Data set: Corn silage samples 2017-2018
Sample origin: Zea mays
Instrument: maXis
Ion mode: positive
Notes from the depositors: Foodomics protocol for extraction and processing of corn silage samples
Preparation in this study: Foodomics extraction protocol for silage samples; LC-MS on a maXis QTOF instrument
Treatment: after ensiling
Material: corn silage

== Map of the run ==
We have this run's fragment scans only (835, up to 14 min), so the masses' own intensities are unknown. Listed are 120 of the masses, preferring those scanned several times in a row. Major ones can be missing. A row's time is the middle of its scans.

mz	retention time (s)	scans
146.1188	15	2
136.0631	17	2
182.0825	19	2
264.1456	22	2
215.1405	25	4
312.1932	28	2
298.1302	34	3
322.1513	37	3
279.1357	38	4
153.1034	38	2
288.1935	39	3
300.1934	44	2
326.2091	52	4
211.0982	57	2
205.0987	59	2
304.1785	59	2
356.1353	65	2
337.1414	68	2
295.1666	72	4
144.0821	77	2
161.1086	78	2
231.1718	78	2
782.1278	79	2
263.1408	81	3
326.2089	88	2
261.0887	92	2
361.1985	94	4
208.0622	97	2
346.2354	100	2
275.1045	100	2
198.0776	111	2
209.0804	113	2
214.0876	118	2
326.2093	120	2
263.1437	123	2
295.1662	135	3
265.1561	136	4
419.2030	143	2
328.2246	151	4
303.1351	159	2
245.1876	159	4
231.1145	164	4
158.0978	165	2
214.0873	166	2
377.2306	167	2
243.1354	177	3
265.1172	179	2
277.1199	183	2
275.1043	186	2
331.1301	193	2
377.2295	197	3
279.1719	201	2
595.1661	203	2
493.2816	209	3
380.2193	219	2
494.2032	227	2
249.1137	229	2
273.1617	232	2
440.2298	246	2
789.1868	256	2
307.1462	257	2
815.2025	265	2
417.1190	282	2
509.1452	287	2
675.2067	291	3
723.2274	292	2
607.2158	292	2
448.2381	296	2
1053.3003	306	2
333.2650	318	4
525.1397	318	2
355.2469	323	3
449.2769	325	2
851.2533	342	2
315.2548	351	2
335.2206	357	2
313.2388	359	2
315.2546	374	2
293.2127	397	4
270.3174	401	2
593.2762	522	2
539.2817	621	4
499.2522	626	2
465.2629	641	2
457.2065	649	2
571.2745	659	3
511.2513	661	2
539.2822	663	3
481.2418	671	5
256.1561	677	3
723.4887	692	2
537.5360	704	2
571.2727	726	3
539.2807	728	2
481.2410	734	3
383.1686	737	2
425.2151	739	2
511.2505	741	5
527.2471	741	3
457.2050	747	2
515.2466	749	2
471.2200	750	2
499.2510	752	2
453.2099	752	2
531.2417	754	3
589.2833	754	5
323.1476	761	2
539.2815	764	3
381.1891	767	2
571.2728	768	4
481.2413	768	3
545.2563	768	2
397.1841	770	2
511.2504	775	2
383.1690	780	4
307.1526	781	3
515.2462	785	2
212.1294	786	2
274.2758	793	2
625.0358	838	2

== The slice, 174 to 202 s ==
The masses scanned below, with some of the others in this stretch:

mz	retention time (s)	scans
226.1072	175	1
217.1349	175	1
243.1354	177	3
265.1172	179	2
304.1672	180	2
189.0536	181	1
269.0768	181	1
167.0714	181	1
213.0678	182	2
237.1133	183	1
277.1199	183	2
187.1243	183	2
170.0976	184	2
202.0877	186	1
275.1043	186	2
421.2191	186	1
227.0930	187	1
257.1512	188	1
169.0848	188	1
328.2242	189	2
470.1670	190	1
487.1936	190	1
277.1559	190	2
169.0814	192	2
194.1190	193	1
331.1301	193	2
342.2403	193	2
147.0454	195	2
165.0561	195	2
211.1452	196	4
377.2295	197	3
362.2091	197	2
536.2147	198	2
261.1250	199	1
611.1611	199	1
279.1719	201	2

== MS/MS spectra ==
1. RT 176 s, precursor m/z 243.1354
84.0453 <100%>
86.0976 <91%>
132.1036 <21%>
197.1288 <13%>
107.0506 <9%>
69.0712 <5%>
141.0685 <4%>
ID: The ion is C11H19N2O4+. Likely class: Carboxylic acids and derivatives.
Annotated peaks: 69.0712 C5H9+; 84.0453 C4H6NO+; 86.0976 C5H12N+; 107.0506 C7H7O+; 132.1036 C6H14NO2+

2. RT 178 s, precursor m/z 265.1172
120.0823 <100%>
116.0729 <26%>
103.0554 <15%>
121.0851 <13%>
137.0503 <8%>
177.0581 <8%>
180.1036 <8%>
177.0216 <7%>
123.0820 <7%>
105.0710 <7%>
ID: The ion is C11H18N2NaO4+. Likely class: Carboxylic acids and derivatives. This ion alone may not settle the call.
Annotated peaks: 103.0554 C8H7+; 105.0710 C8H9+; 120.0823 C8H10N+; 123.0820 C8H11O+; 180.1036 C10H14NO2+ loss of CH4NNaO2

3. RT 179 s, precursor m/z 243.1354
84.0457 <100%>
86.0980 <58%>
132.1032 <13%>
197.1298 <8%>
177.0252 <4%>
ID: The ion is C11H19N2O4+. Likely class: Carboxylic acids and derivatives.
Annotated peaks: 84.0457 C4H6NO+; 86.0980 C5H12N+; 132.1032 C6H14NO2+; 197.1298 C10H17N2O2+ loss of CH2O2

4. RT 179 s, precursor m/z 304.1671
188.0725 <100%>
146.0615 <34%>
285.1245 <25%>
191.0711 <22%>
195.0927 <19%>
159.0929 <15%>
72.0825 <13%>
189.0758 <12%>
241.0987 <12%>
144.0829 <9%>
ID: [M+H]+ of C16H21N3O3; a weak lead is Val-trp, CC(C)C(N)C(=O)NC(Cc1c[nH]c2ccccc12)C(=O)O or something close to it.
Annotated peaks: 72.0825 C4H10N+; 144.0829 C10H10N+; 146.0615 C9H8NO+; 159.0929 C10H11N2+; 188.0725 C11H10NO2+; 191.0711 C11H11O3+; 195.0927 C13H11N2+; 241.0987 C14H13N2O2+

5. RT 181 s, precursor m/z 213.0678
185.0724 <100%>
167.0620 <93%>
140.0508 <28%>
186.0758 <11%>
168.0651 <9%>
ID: Ion C12H9N2O2+, likely [M+H]+ of C12H8N2O2; structure open.
Candidates for C12H8N2O2 [M+H]+, with the chance of each: 9H-pyrido[3,4-b]indole-3-carboxylic acid, O=C(O)c1cc2c(cn1)[nH]c1ccccc12, p=0.24; 1,6-Phenazinediol, O=c1cccc2[nH]c3c(O)cccc3nc1-2, p=0.05; not listed, p=0.71
Annotated peaks: 140.0508 C10H6N+ loss of C2H3NO2; 167.0620 C11H7N2+ loss of CH2O2; 185.0724 C11H9N2O+ loss of CO

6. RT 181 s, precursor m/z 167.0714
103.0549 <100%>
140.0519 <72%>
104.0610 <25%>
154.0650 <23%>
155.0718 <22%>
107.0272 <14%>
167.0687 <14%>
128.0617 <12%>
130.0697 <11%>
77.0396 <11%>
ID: Ion C9H11O3+, likely [M+H]+ of C9H10O3; structure open.
Candidates for C9H10O3 [M+H]+, with the chance of each: 3-phenyllactic acid, O=C(O)C(O)Cc1ccccc1, p=0.11; not listed, p=0.89
Annotated peaks: 77.0396 C6H5+ loss of C3H6O3; 103.0549 C8H7+ loss of CH2O2 + H2O; 154.0650 C8H10O3+•

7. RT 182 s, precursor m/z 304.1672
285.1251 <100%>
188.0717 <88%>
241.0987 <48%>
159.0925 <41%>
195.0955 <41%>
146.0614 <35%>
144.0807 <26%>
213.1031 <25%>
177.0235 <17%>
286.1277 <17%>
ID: Best ion formula, uncertain: C16H22N3O3+.
Annotated peaks: 146.0614 C9H8NO+; 159.0925 C10H11N2+; 188.0717 C11H10NO2+; 213.1031 C13H13N2O+ loss of C3H9NO2; 241.0987 C14H13N2O2+

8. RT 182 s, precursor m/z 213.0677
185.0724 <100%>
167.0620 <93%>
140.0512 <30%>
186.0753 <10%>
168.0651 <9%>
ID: Ion C12H9N2O2+, likely [M+H]+ of C12H8N2O2; structure open.
Candidates for C12H8N2O2 [M+H]+, with the chance of each: 9H-pyrido[3,4-b]indole-3-carboxylic acid, O=C(O)c1cc2c(cn1)[nH]c1ccccc12, p=0.24; 1,6-Phenazinediol, O=c1cccc2[nH]c3c(O)cccc3nc1-2, p=0.05; not listed, p=0.71
Annotated peaks: 140.0512 C10H6N+ loss of C2H3NO2; 167.0620 C11H7N2+ loss of CH2O2; 185.0724 C11H9N2O+ loss of CO

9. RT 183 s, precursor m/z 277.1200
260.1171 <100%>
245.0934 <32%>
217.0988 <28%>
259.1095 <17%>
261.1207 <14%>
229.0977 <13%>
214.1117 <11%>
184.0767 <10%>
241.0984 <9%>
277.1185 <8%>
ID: [M+H]+ of C14H16N2O4; best candidate, uncertain: COc1ccc(-c2nc(C)c(C(C)=O)n2O)cc1OC.
Candidates for C14H16N2O4 [M+H]+, with the chance of each: COc1ccc(-c2nc(C)c(C(C)=O)n2O)cc1OC, p=0.63; CC1CN1C1=CC(=O)c2c(c(CO)c(CO)n2C)C1=O, p=0.09; not listed, p=0.28
Annotated peaks: 184.0767 C12H10NO+ loss of C2H7NO3; 214.1117 C13H14N2O+•; 217.0988 C12H13N2O2+ loss of C2H4O2; 229.0977 C13H13N2O2+ loss of CH4O2; 241.0984 C14H13N2O2+ loss of 2 H2O; 245.0934 C13H13N2O3+ loss of CH4O; 259.1095 C14H15N2O3+ loss of H2O; 260.1171 C14H16N2O3+•; 277.1185 C14H17N2O4+ (precursor)

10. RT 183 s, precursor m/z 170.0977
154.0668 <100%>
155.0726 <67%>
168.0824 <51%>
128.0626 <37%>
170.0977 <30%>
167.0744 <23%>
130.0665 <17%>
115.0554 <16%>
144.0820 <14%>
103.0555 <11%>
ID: The ion is C12H12N+.
Annotated peaks: 103.0555 C8H7+ loss of C4H5N; 115.0554 C9H7+ loss of C3H5N; 128.0626 C10H8+•; 130.0665 C9H8N+ loss of C3H4; 144.0820 C10H10N+ loss of C2H2; 154.0668 C11H8N+ loss of CH4; 170.0977 C12H12N+ (precursor)

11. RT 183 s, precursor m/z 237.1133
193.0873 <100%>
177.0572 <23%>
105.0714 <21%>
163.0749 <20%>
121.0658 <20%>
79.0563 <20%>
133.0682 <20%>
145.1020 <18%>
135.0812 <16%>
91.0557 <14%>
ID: Ion C13H17O4+, likely [M+H]+ of C13H16O4; structure open.
Annotated peaks: 91.0557 C7H7+; 105.0714 C8H9+; 121.0658 C8H9O+; 135.0812 C9H11O+; 145.1020 C11H13+ loss of C2H4O4; 177.0572 C10H9O3+ loss of C3H8O; 193.0873 C11H13O3+ loss of C2H4O

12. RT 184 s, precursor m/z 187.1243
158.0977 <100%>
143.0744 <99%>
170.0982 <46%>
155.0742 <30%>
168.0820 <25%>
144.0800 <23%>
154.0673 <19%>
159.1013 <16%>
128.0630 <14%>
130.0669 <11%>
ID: [M+H]+ of C12H14N2; best candidate, uncertain: Tetrahydroharman, CC1NCCc2c1[nH]c1ccccc21.
Candidates for C12H14N2 [M+H]+, with the chance of each: Tetrahydroharman, CC1NCCc2c1[nH]c1ccccc21, p=0.63; 1-methyl-2,3,4,5-tetrahydro-1H-pyrido[4,3-b]indole, CC1NCCc2[nH]c3ccccc3c21, p=0.06; not listed, p=0.31
Annotated peaks: 128.0630 C10H8+•; 130.0669 C9H8N+ loss of C3H7N; 143.0744 C10H9N+•; 155.0742 C11H9N+•; 158.0977 C11H12N+ loss of CH3N; 170.0982 C12H12N+ loss of NH3

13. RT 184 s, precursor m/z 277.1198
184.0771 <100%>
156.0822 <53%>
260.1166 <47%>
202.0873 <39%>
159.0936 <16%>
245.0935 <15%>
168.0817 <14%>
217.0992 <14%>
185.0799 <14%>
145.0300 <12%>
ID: C14H17N2O4+ fits the precursor's mass; [M+H]+ of C14H16N2O4. Structure not assigned.
Annotated peaks: 145.0300 C9H5O2+; 156.0822 C11H10N+; 159.0936 C10H11N2+; 168.0817 C12H10N+; 184.0771 C12H10NO+ loss of C2H7NO3; 202.0873 C12H12NO2+ loss of C2H5NO2; 217.0992 C12H13N2O2+ loss of C2H4O2; 245.0935 C13H13N2O3+ loss of CH4O; 260.1166 C14H16N2O3+•

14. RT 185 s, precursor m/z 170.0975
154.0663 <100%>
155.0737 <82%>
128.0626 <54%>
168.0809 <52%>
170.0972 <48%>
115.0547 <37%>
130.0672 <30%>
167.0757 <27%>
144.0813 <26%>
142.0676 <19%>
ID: Elutes with scan 12, and together they fit one molecule, C12H14N2, as [M+H]+ there and [M+H-NH3]+ here. So this ion is probably C12H12N+.
Annotated peaks: 115.0547 C9H7+ loss of C3H5N; 128.0626 C10H8+•; 130.0672 C9H8N+ loss of C3H4; 142.0676 C10H8N+ loss of C2H4; 144.0813 C10H10N+ loss of C2H2; 154.0663 C11H8N+ loss of CH4; 155.0737 C11H9N+•; 170.0972 C12H12N+ (precursor)

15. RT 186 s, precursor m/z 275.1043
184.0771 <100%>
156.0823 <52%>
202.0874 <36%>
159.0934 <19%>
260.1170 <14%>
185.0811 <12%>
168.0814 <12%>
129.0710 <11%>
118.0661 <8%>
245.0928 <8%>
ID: C14H15N2O4+ fits the precursor's mass; [M+H]+ of C14H14N2O4. Structure not assigned.
Annotated peaks: 118.0661 C8H8N+; 129.0710 C10H9+; 156.0823 C11H10N+; 159.0934 C10H11N2+; 168.0814 C12H10N+; 184.0771 C12H10NO+ loss of C2H5NO3; 202.0874 C12H12NO2+ loss of C2H3NO2; 245.0928 C13H13N2O3+ loss of CH2O

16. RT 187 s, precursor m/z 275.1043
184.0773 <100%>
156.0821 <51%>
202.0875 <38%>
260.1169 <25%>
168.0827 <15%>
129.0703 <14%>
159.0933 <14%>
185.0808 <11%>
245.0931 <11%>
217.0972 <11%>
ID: C14H15N2O4+ fits the precursor's mass; [M+H]+ of C14H14N2O4. Structure not assigned.
Annotated peaks: 129.0703 C10H9+; 156.0821 C11H10N+; 159.0933 C10H11N2+; 168.0827 C12H10N+; 184.0773 C12H10NO+ loss of C2H5NO3; 202.0875 C12H12NO2+ loss of C2H3NO2; 245.0931 C13H13N2O3+ loss of CH2O

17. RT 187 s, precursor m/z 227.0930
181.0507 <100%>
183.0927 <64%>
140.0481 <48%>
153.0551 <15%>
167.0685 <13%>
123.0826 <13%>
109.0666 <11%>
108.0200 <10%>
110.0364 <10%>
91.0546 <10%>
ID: Ion C11H15O5+, likely [M+H]+ of C11H14O5; structure open.
Candidates for C11H14O5 [M+H]+, with the chance of each: COc1cc(C(=O)CCO)cc(OC)c1O, p=0.45; 3-hydroxy-1-(3-hydroxy-4,5-dimethoxyphenyl)propan-1-one, COc1cc(C(=O)CCO)cc(O)c1OC, p=0.13; 3-hydroxy-1-(2-hydroxy-4,6-dimethoxyphenyl)propan-1-one, COc1cc(O)c(C(=O)CCO)c(OC)c1, p=0.06; 3-hydroxy-1-(2-hydroxy-4,5-dimethoxyphenyl)propan-1-one, COc1cc(O)c(C(=O)CCO)cc1OC, p=0.04; not listed, p=0.32
Annotated peaks: 91.0546 C7H7+; 109.0666 C7H9O+; 123.0826 C8H11O+; 140.0481 C7H8O3+•; 153.0551 C8H9O3+ loss of C3H6O2; 181.0507 C9H9O4+ loss of C2H6O

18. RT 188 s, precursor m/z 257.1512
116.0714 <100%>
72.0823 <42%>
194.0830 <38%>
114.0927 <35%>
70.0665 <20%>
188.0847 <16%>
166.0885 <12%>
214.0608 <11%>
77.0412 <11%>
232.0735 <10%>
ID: Ion C12H21N2O4+, likely [M+H]+ of C12H20N2O4; structure open. Likely class: Carboxylic acids and derivatives.
Candidates for C12H20N2O4 [M+H]+, with the chance of each: CC(=O)NC(C(=O)N1CCCC1C(=O)O)C(C)C, p=0.17; not listed, p=0.83
Annotated peaks: 70.0665 C4H8N+; 72.0823 C4H10N+; 114.0927 C6H12NO+; 116.0714 C5H10NO2+; 166.0885 C9H12NO2+ loss of C3H9NO2; 188.0847 C12H12O2+•; 194.0830 C10H12NO3+

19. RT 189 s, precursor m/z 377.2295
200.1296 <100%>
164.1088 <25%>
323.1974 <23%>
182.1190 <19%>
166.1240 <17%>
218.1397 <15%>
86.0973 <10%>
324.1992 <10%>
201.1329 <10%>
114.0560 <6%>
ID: Ion C17H33N2O7+, likely [M+H]+ of C17H32N2O7; structure open.
Annotated peaks: 86.0973 C5H12N+; 114.0560 C5H8NO2+; 164.1088 C10H14NO+; 166.1240 C10H16NO+; 182.1190 C10H16NO2+; 200.1296 C10H18NO3+; 218.1397 C10H20NO4+

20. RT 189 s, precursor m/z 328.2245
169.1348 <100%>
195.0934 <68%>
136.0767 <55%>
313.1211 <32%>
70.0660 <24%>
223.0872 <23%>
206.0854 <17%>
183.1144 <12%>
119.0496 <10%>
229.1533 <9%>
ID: Ion C16H30N3O4+, likely [M+H]+ of C16H29N3O4; structure open.
Annotated peaks: 70.0660 C4H8N+; 119.0496 C8H7O+; 136.0767 C8H10NO+; 169.1348 C9H17N2O+; 183.1144 C9H15N2O2+

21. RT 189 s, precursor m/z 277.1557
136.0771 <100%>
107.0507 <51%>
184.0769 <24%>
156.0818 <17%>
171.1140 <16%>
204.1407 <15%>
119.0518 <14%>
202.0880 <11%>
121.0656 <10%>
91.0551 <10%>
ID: Level 3: C15H20N2O3 | [M+H]+ | Cyclo(Tyr-Leu) or isomer | CC(C)CC1NC(=O)C(Cc2ccc(O)cc2)NC1=O. (Carboxylic acids and derivatives).
Annotated peaks: 91.0551 C7H7+; 107.0507 C7H7O+; 121.0656 C8H9O+; 136.0771 C8H10NO+; 171.1140 C8H15N2O2+; 204.1407 C13H18NO+ loss of C2H3NO2

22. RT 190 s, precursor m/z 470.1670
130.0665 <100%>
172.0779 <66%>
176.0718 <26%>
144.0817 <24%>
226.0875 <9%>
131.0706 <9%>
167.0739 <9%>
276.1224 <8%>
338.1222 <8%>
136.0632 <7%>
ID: Ion C21H28NO11+, likely [M+H]+ of C21H27NO11; structure open.
Candidates for C21H27NO11 [M+H]+, with the chance of each: O=C(Cc1cn(C2OC(CO)C(O)C2O)c2ccccc12)OCC1OC(O)C(O)C(O)C1O (in silico), p=0.09; O=C(O)Cc1cn(C2OCC(O)C(O)C2OC2OC(CO)C(O)C(O)C2O)c2ccccc12, p=0.04; O=C(Cc1cn(C2OC(CO)C(O)C2O)c2ccccc12)OC1OC(CO)C(O)C(O)C1O (in silico), p=0.03; not listed, p=0.84
Annotated peaks: 130.0665 C9H8N+; 144.0817 C10H10N+; 172.0779 C11H10NO+; 176.0718 C10H10NO2+; 226.0875 C14H12NO2+

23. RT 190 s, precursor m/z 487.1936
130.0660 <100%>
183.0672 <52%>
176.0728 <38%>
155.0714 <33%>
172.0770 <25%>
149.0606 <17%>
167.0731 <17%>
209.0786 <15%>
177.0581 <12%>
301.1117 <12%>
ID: Elutes with scan 22, and together they fit one molecule, C21H27NO11, as [M+H]+ there and [M+NH4]+ here. So this ion is probably C21H31N2O11+.
Annotated peaks: 130.0660 C9H8N+; 149.0606 C9H9O2+; 155.0714 C8H11O3+; 172.0770 C11H10NO+; 176.0728 C10H10NO2+; 177.0581 C13H7N+•; 183.0672 C9H11O4+; 209.0786 C6H13N2O6+

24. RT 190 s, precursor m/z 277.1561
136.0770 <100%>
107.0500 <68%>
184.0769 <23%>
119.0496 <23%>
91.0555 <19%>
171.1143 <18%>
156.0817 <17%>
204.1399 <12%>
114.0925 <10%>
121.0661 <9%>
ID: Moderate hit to Cyclo(Tyr-Leu), c1cc(O)ccc1CC1NC(=O)C(CC(C)C)NC1=O; C15H20N2O3 as [M+H]+. The formula is firmer than the structure. Compound class: Organic acids and derivatives / Carboxylic acids and derivatives.
Annotated peaks: 91.0555 C7H7+; 107.0500 C7H7O+; 114.0925 C6H12NO+; 119.0496 C8H7O+; 121.0661 C8H9O+; 136.0770 C8H10NO+; 171.1143 C8H15N2O2+; 204.1399 C13H18NO+ loss of C2H3NO2

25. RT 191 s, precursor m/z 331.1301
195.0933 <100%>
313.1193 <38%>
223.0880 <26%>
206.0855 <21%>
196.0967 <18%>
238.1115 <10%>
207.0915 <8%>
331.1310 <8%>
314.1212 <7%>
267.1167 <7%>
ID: Best ion formula, uncertain: C17H19N2O5+.
Annotated peaks: 195.0933 C13H11N2+; 206.0855 C14H10N2+•; 223.0880 C14H11N2O+; 267.1167 C16H15N2O2+ loss of CH2O2 + H2O; 313.1193 C17H17N2O4+ loss of H2O; 331.1310 C17H19N2O5+ (precursor)

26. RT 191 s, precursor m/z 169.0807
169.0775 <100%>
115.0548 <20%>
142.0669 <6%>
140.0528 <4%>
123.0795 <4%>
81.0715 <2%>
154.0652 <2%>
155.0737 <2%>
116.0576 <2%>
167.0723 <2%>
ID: Small ions: 81.0715 C6H9+.

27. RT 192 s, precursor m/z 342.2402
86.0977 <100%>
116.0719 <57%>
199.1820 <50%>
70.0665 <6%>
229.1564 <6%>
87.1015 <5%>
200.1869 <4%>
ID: [M+H]+ of C17H31N3O4; a weak lead is Ile-Ile-Pro, CCC(C)C(N)C(=O)NC(C(=O)N1CCCC1C(=O)O)C(C)CC or something close to it. Likely class: Carboxylic acids and derivatives.
Candidates for C17H31N3O4 [M+H]+, with the chance of each: Ile-Ile-Pro, CCC(C)C(N)C(=O)NC(C(=O)N1CCCC1C(=O)O)C(C)CC, p=0.25; Ile-Leu-Pro, CCC(C)C(N)C(=O)NC(CC(C)C)C(=O)N1CCCC1C(=O)O, p=0.08; Leu-Ile-Pro, CCC(C)C(NC(=O)C(N)CC(C)C)C(=O)N1CCCC1C(=O)O, p=0.05; Leu-Leu-Pro, CC(C)CC(N)C(=O)NC(CC(C)C)C(=O)N1CCCC1C(=O)O, p=0.05; not listed, p=0.57
Annotated peaks: 70.0665 C4H8N+; 86.0977 C5H12N+; 116.0719 C5H10NO2+; 199.1820 C11H23N2O+; 229.1564 C11H21N2O3+

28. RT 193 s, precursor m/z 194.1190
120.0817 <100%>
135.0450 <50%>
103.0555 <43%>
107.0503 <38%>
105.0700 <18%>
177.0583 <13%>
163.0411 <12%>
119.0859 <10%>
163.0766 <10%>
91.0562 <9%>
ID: [M+H]+ of C11H15NO2; best candidate, uncertain: Ethyl L-phenylalanate, CCOC(=O)C(N)Cc1ccccc1.
Candidates for C11H15NO2 [M+H]+, with the chance of each: Ethyl L-phenylalanate, CCOC(=O)C(N)Cc1ccccc1, p=0.59; not listed, p=0.41
Annotated peaks: 91.0562 C7H7+; 103.0555 C8H7+ loss of C3H9NO2; 105.0700 C8H9+ loss of C3H7NO2; 107.0503 C7H7O+ loss of C4H9NO; 119.0859 C9H11+ loss of C2H5NO2; 120.0817 C8H10N+ loss of C3H6O2; 135.0450 C8H7O2+ loss of C3H9N; 163.0766 C10H11O2+ loss of CH5N

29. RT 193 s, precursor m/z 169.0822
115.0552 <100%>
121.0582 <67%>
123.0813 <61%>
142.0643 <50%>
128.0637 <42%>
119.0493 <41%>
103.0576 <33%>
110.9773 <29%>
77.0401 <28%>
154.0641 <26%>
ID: Small ions: 77.0401 C6H5+.

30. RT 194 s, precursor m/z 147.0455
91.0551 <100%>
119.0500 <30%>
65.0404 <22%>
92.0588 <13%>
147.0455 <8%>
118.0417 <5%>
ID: The ion is C9H7O2+.
Annotated peaks: 65.0404 C5H5+ loss of C4H2O2; 91.0551 C7H7+ loss of C2O2; 119.0500 C8H7O+ loss of CO; 147.0455 C9H7O2+ (precursor)

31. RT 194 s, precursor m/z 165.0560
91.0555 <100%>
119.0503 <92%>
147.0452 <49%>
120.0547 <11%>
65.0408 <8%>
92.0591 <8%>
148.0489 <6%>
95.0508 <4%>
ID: The ion is C9H9O3+. Likely class: Cinnamic acids and derivatives.
Annotated peaks: 91.0555 C7H7+ loss of C2H2O3; 95.0508 C6H7O+ loss of C3H2O2; 119.0503 C8H7O+ loss of CH2O2; 147.0452 C9H7O2+ loss of H2O

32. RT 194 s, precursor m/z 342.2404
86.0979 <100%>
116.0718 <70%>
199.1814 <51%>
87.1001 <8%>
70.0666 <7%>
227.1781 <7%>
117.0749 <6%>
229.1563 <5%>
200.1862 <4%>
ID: [M+H]+ of C17H31N3O4; a weak lead is Ile-Ile-Pro, CCC(C)C(N)C(=O)NC(C(=O)N1CCCC1C(=O)O)C(C)CC or something close to it. Likely class: Carboxylic acids and derivatives.
Candidates for C17H31N3O4 [M+H]+, with the chance of each: Ile-Ile-Pro, CCC(C)C(N)C(=O)NC(C(=O)N1CCCC1C(=O)O)C(C)CC, p=0.25; Ile-Leu-Pro, CCC(C)C(N)C(=O)NC(CC(C)C)C(=O)N1CCCC1C(=O)O, p=0.08; Leu-Ile-Pro, CCC(C)C(NC(=O)C(N)CC(C)C)C(=O)N1CCCC1C(=O)O, p=0.05; Leu-Leu-Pro, CC(C)CC(N)C(=O)NC(CC(C)C)C(=O)N1CCCC1C(=O)O, p=0.05; not listed, p=0.57
Annotated peaks: 70.0666 C4H8N+; 86.0979 C5H12N+; 116.0718 C5H10NO2+; 199.1814 C11H23N2O+; 227.1781 C12H23N2O2+; 229.1563 C11H21N2O3+

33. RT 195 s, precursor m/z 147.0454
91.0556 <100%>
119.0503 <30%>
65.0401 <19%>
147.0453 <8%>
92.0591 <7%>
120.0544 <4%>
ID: The ion is C9H7O2+.
Annotated peaks: 65.0401 C5H5+ loss of C4H2O2; 91.0556 C7H7+ loss of C2O2; 119.0503 C8H7O+ loss of CO; 147.0453 C9H7O2+ (precursor)

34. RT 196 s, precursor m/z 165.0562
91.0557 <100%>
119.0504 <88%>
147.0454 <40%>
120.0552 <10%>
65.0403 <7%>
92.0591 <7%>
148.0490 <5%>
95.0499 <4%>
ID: The ion is C9H9O3+. Likely class: Cinnamic acids and derivatives.
Annotated peaks: 65.0403 C5H5+; 91.0557 C7H7+ loss of C2H2O3; 95.0499 C6H7O+ loss of C3H2O2; 119.0504 C8H7O+ loss of CH2O2; 147.0454 C9H7O2+ loss of H2O

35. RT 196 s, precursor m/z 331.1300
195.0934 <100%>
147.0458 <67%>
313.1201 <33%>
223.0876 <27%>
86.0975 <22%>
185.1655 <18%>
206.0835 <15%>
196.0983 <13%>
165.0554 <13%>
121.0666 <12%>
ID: Precursor loses H2O to 313.1201. Candidate ion formulas, none certain: C17H19N2O5+, score 0.66. If right, neutral C17H18N2O5, [M+H]+. If C17H19N2O5+: fragments: 313.1201 C17H17N2O4+, 223.0876 C14H11N2O+, 206.0835 C11H12NO3+, 195.0934 C13H11N2+, 165.0554 C9H9O3+, 147.0458 C9H7O2+, 121.0666 C8H9O+, 86.0975 C5H12N+.

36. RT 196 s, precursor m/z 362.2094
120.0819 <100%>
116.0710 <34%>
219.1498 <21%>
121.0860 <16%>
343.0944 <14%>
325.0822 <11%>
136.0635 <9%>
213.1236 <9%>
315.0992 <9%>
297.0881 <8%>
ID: [M+H]+ of C19H27N3O4; a weak lead is Phe-Val-Pro, CC(C)C(NC(=O)C(N)Cc1ccccc1)C(=O)N1CCCC1C(=O)O or something close to it. Likely class: Carboxylic acids and derivatives.
Annotated peaks: 116.0710 C5H10NO2+; 120.0819 C8H10N+; 219.1498 C13H19N2O+

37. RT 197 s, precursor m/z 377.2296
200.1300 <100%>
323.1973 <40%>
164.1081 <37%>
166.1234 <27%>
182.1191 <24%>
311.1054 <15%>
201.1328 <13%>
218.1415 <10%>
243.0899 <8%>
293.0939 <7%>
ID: Ion C17H33N2O7+, likely [M+H]+ of C17H32N2O7; structure open.
Annotated peaks: 164.1081 C10H14NO+; 166.1234 C10H16NO+; 182.1191 C10H16NO2+; 200.1300 C10H18NO3+; 218.1415 C10H20NO4+

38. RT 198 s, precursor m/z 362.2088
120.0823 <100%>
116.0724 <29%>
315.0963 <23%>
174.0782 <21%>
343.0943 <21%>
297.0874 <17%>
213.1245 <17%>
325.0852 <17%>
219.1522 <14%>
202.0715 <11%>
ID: [M+H]+ of C19H27N3O4; a weak lead is Phe-Val-Pro, CC(C)C(NC(=O)C(N)Cc1ccccc1)C(=O)N1CCCC1C(=O)O or something close to it. Likely class: Carboxylic acids and derivatives.
Annotated peaks: 116.0724 C5H10NO2+; 120.0823 C8H10N+; 174.0782 C7H12NO4+; 213.1245 C10H17N2O3+; 219.1522 C13H19N2O+

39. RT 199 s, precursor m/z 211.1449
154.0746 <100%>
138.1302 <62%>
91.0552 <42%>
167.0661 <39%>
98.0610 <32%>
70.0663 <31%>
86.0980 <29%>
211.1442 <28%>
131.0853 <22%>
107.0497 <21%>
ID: Elutes with scan 28, and together they fit one molecule, C11H15NO2, as [M+H]+ there and [M+NH4]+ here. That would make the ion C11H19N2O2+.
Candidates for C11H18N2O2 [M+H]+, with the chance of each: Cyclo(proline-leucine), CC(C)CC1NC(=O)C2CCCN2C1=O, p=0.38; not listed, p=0.62
Annotated peaks: 70.0663 C4H8N+; 86.0980 C5H12N+; 91.0552 C7H7+; 98.0610 C5H8NO+; 107.0497 C7H7O+; 154.0746 C7H10N2O2+•; 211.1442 C11H19N2O2+ (precursor)

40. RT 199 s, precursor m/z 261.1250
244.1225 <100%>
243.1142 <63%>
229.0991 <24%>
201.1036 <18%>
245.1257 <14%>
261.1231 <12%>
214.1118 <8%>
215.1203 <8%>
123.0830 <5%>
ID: Ion C14H17N2O3+, likely [M+H]+ of C14H16N2O3; structure open.
Annotated peaks: 201.1036 C12H13N2O+ loss of C2H4O2; 215.1203 C13H15N2O+ loss of CH2O2; 229.0991 C13H13N2O2+ loss of CH4O; 243.1142 C14H15N2O2+ loss of H2O; 244.1225 C14H16N2O2+•; 261.1231 C14H17N2O3+ (precursor)

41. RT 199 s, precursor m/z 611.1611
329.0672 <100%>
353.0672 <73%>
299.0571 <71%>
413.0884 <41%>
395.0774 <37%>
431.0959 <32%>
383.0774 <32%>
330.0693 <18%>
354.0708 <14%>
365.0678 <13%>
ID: The ion is C27H31O16+. Likely class: Flavonoids.
Annotated peaks: 299.0571 C16H11O6+; 329.0672 C17H13O7+; 353.0672 C19H13O7+; 383.0774 C20H15O8+; 413.0884 C21H17O9+

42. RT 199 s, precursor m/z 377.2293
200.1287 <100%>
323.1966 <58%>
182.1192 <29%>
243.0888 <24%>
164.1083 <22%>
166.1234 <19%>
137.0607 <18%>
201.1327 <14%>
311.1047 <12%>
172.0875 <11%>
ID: Ion C17H33N2O7+, likely [M+H]+ of C17H32N2O7; structure open.
Annotated peaks: 137.0607 C8H9O2+; 164.1083 C10H14NO+; 166.1234 C10H16NO+; 182.1192 C10H16NO2+; 200.1287 C10H18NO3+

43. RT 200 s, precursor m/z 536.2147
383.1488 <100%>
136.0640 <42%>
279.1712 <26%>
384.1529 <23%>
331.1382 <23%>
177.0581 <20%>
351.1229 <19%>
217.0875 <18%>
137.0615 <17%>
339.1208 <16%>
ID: No annotation.

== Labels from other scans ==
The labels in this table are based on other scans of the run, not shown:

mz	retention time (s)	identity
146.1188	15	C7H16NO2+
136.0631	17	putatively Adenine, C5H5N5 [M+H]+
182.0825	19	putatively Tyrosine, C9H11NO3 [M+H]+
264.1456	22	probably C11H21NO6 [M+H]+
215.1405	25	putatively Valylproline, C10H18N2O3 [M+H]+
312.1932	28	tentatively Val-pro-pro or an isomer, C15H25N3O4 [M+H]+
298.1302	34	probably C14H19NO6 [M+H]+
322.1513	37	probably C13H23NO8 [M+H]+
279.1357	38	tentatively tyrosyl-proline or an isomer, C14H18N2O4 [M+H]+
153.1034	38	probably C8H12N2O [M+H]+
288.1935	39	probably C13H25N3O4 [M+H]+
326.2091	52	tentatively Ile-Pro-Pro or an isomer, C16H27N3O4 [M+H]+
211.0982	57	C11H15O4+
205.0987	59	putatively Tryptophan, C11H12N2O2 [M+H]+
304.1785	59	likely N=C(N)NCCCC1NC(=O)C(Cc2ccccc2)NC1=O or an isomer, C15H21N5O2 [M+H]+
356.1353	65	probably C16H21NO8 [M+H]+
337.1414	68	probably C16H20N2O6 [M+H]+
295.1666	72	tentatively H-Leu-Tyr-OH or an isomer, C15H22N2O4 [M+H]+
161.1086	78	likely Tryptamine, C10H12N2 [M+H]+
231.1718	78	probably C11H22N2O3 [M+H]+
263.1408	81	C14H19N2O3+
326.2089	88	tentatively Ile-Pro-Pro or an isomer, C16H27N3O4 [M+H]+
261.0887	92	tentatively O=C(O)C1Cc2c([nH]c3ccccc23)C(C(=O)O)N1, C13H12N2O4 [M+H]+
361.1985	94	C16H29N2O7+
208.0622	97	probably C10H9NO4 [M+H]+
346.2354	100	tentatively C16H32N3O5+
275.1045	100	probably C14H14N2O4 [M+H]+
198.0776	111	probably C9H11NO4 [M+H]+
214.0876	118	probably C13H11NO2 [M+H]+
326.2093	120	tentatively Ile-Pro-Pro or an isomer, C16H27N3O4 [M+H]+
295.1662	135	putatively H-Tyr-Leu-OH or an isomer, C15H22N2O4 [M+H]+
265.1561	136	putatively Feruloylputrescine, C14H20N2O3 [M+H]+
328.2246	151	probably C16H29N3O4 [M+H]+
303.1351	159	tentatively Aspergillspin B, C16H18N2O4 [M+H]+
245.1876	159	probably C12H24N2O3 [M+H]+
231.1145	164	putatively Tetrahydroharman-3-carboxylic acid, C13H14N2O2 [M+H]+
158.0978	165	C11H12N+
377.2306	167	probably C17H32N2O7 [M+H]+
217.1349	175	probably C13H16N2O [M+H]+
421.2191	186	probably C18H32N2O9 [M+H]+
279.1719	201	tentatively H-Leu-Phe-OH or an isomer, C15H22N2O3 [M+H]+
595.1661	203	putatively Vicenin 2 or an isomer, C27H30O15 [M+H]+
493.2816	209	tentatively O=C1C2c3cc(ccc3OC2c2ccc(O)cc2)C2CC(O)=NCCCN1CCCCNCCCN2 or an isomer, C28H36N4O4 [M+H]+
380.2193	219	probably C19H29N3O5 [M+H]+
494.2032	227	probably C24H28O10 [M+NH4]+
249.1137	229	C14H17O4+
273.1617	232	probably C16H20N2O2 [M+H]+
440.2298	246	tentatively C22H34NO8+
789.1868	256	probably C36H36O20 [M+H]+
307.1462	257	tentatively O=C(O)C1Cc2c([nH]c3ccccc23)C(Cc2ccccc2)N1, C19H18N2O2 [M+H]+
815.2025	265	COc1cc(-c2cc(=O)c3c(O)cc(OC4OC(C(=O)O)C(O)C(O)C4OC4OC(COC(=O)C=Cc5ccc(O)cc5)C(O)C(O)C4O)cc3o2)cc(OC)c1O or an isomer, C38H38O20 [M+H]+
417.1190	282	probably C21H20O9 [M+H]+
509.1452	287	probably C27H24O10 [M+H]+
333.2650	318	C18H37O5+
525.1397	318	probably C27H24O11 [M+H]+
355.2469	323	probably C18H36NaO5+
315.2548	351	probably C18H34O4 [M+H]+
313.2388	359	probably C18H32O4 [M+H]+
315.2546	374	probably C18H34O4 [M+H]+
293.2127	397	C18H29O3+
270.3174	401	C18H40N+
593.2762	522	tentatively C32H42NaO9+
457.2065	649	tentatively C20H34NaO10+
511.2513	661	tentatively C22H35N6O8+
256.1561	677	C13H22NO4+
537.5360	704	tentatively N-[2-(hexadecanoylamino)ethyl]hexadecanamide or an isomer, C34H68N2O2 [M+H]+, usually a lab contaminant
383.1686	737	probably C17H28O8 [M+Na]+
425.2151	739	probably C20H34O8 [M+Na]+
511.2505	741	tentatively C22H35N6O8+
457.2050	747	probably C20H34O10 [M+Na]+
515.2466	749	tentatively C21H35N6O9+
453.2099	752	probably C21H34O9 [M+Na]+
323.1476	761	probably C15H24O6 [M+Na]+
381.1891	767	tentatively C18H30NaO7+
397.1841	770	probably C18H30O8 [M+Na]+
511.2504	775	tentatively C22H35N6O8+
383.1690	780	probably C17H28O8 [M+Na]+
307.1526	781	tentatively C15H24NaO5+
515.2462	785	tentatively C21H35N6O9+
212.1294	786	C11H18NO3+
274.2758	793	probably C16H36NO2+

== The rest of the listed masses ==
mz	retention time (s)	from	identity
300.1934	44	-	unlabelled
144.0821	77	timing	probably [M+H-NH3]+ of the molecule that gives 161.1086 (likely Tryptamine)
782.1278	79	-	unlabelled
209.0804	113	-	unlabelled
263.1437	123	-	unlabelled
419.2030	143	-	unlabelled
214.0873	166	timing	probably [M+H-NH3]+ of the molecule that gives 231.1145 (putatively Tetrahydroharman-3-carboxylic acid)
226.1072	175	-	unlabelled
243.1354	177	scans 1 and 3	C11H19N2O4+
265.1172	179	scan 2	probably C11H18N2NaO4+
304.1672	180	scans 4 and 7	tentatively Val-trp or an isomer, C16H21N3O3 [M+H]+
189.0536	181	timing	probably [M+Na]+ of the molecule that gives 167.0714 (C9H10O3)
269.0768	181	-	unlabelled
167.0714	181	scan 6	probably C9H10O3 [M+H]+
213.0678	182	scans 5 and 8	probably C12H8N2O2 [M+H]+
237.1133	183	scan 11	probably C13H16O4 [M+H]+
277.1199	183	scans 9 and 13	tentatively COc1ccc(-c2nc(C)c(C(C)=O)n2O)cc1OC, C14H16N2O4 [M+H]+
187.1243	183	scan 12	tentatively Tetrahydroharman, C12H14N2 [M+H]+
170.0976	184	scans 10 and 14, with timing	probably [M+H-NH3]+ of the molecule that gives 187.1243 (tentatively Tetrahydroharman)
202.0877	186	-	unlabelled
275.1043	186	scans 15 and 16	probably C14H14N2O4 [M+H]+
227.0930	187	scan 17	probably C11H14O5 [M+H]+
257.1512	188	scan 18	probably C12H20N2O4 [M+H]+
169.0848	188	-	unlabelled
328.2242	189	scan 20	probably C16H29N3O4 [M+H]+
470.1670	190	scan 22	probably C21H27NO11 [M+H]+
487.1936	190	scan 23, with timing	probably [M+NH4]+ of the molecule that gives 470.1670 (C21H27NO11)
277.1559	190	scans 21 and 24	tentatively Cyclo(Tyr-Leu) or an isomer, C15H20N2O3 [M+H]+
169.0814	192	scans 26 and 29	unlabelled
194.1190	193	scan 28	tentatively Ethyl L-phenylalanate, C11H15NO2 [M+H]+
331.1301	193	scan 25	tentatively C17H19N2O5+
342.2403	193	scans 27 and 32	tentatively Ile-Ile-Pro or an isomer, C17H31N3O4 [M+H]+
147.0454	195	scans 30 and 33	C9H7O2+
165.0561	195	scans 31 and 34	C9H9O3+
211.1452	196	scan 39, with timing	probably [M+NH4]+ of the molecule that gives 194.1190 (tentatively Ethyl L-phenylalanate)
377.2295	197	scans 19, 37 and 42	probably C17H32N2O7 [M+H]+
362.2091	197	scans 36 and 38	tentatively Phe-Val-Pro or an isomer, C19H27N3O4 [M+H]+
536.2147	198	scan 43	unlabelled
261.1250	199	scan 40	probably C14H16N2O3 [M+H]+
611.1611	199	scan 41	C27H31O16+
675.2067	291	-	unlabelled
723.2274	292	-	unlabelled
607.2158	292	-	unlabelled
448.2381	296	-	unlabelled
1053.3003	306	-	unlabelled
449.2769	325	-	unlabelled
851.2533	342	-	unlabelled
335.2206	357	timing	probably [M+Na]+ of the molecule that gives 313.2388 (C18H32O4)
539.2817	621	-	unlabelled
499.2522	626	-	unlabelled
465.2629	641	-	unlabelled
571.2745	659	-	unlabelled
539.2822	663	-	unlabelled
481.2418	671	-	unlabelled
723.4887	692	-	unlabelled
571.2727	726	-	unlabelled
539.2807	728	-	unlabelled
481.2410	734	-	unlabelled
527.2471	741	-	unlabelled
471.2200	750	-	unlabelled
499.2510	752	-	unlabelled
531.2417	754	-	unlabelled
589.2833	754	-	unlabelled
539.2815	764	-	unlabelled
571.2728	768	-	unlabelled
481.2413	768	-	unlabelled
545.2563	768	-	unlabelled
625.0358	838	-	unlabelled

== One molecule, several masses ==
- At 78 s, 2 masses probably come from one molecule, likely Tryptamine (C10H12N2): 161.1086 [M+H]+ and 144.0821 [M+H-NH3]+.
- At 164 s, 2 masses probably come from one molecule, putatively Tetrahydroharman-3-carboxylic acid (C13H14N2O2): 231.1145 [M+H]+ and 214.0873 [M+H-NH3]+.
- At 181 s, 2 masses probably come from one molecule, C9H10O3: 167.0714 [M+H]+ and 189.0536 [M+Na]+.
- At 183 s, 2 masses probably come from one molecule, tentatively Tetrahydroharman (C12H14N2): 187.1243 [M+H]+ and 170.0976 [M+H-NH3]+.
- At 190 s, 2 masses probably come from one molecule, C21H27NO11: 470.1670 [M+H]+ and 487.1936 [M+NH4]+.
- At 193 s, 2 masses probably come from one molecule, tentatively Ethyl L-phenylalanate (C11H15NO2): 194.1190 [M+H]+ and 211.1452 [M+NH4]+.
- At 359 s, 2 masses probably come from one molecule, C18H32O4: 313.2388 [M+H]+ and 335.2206 [M+Na]+.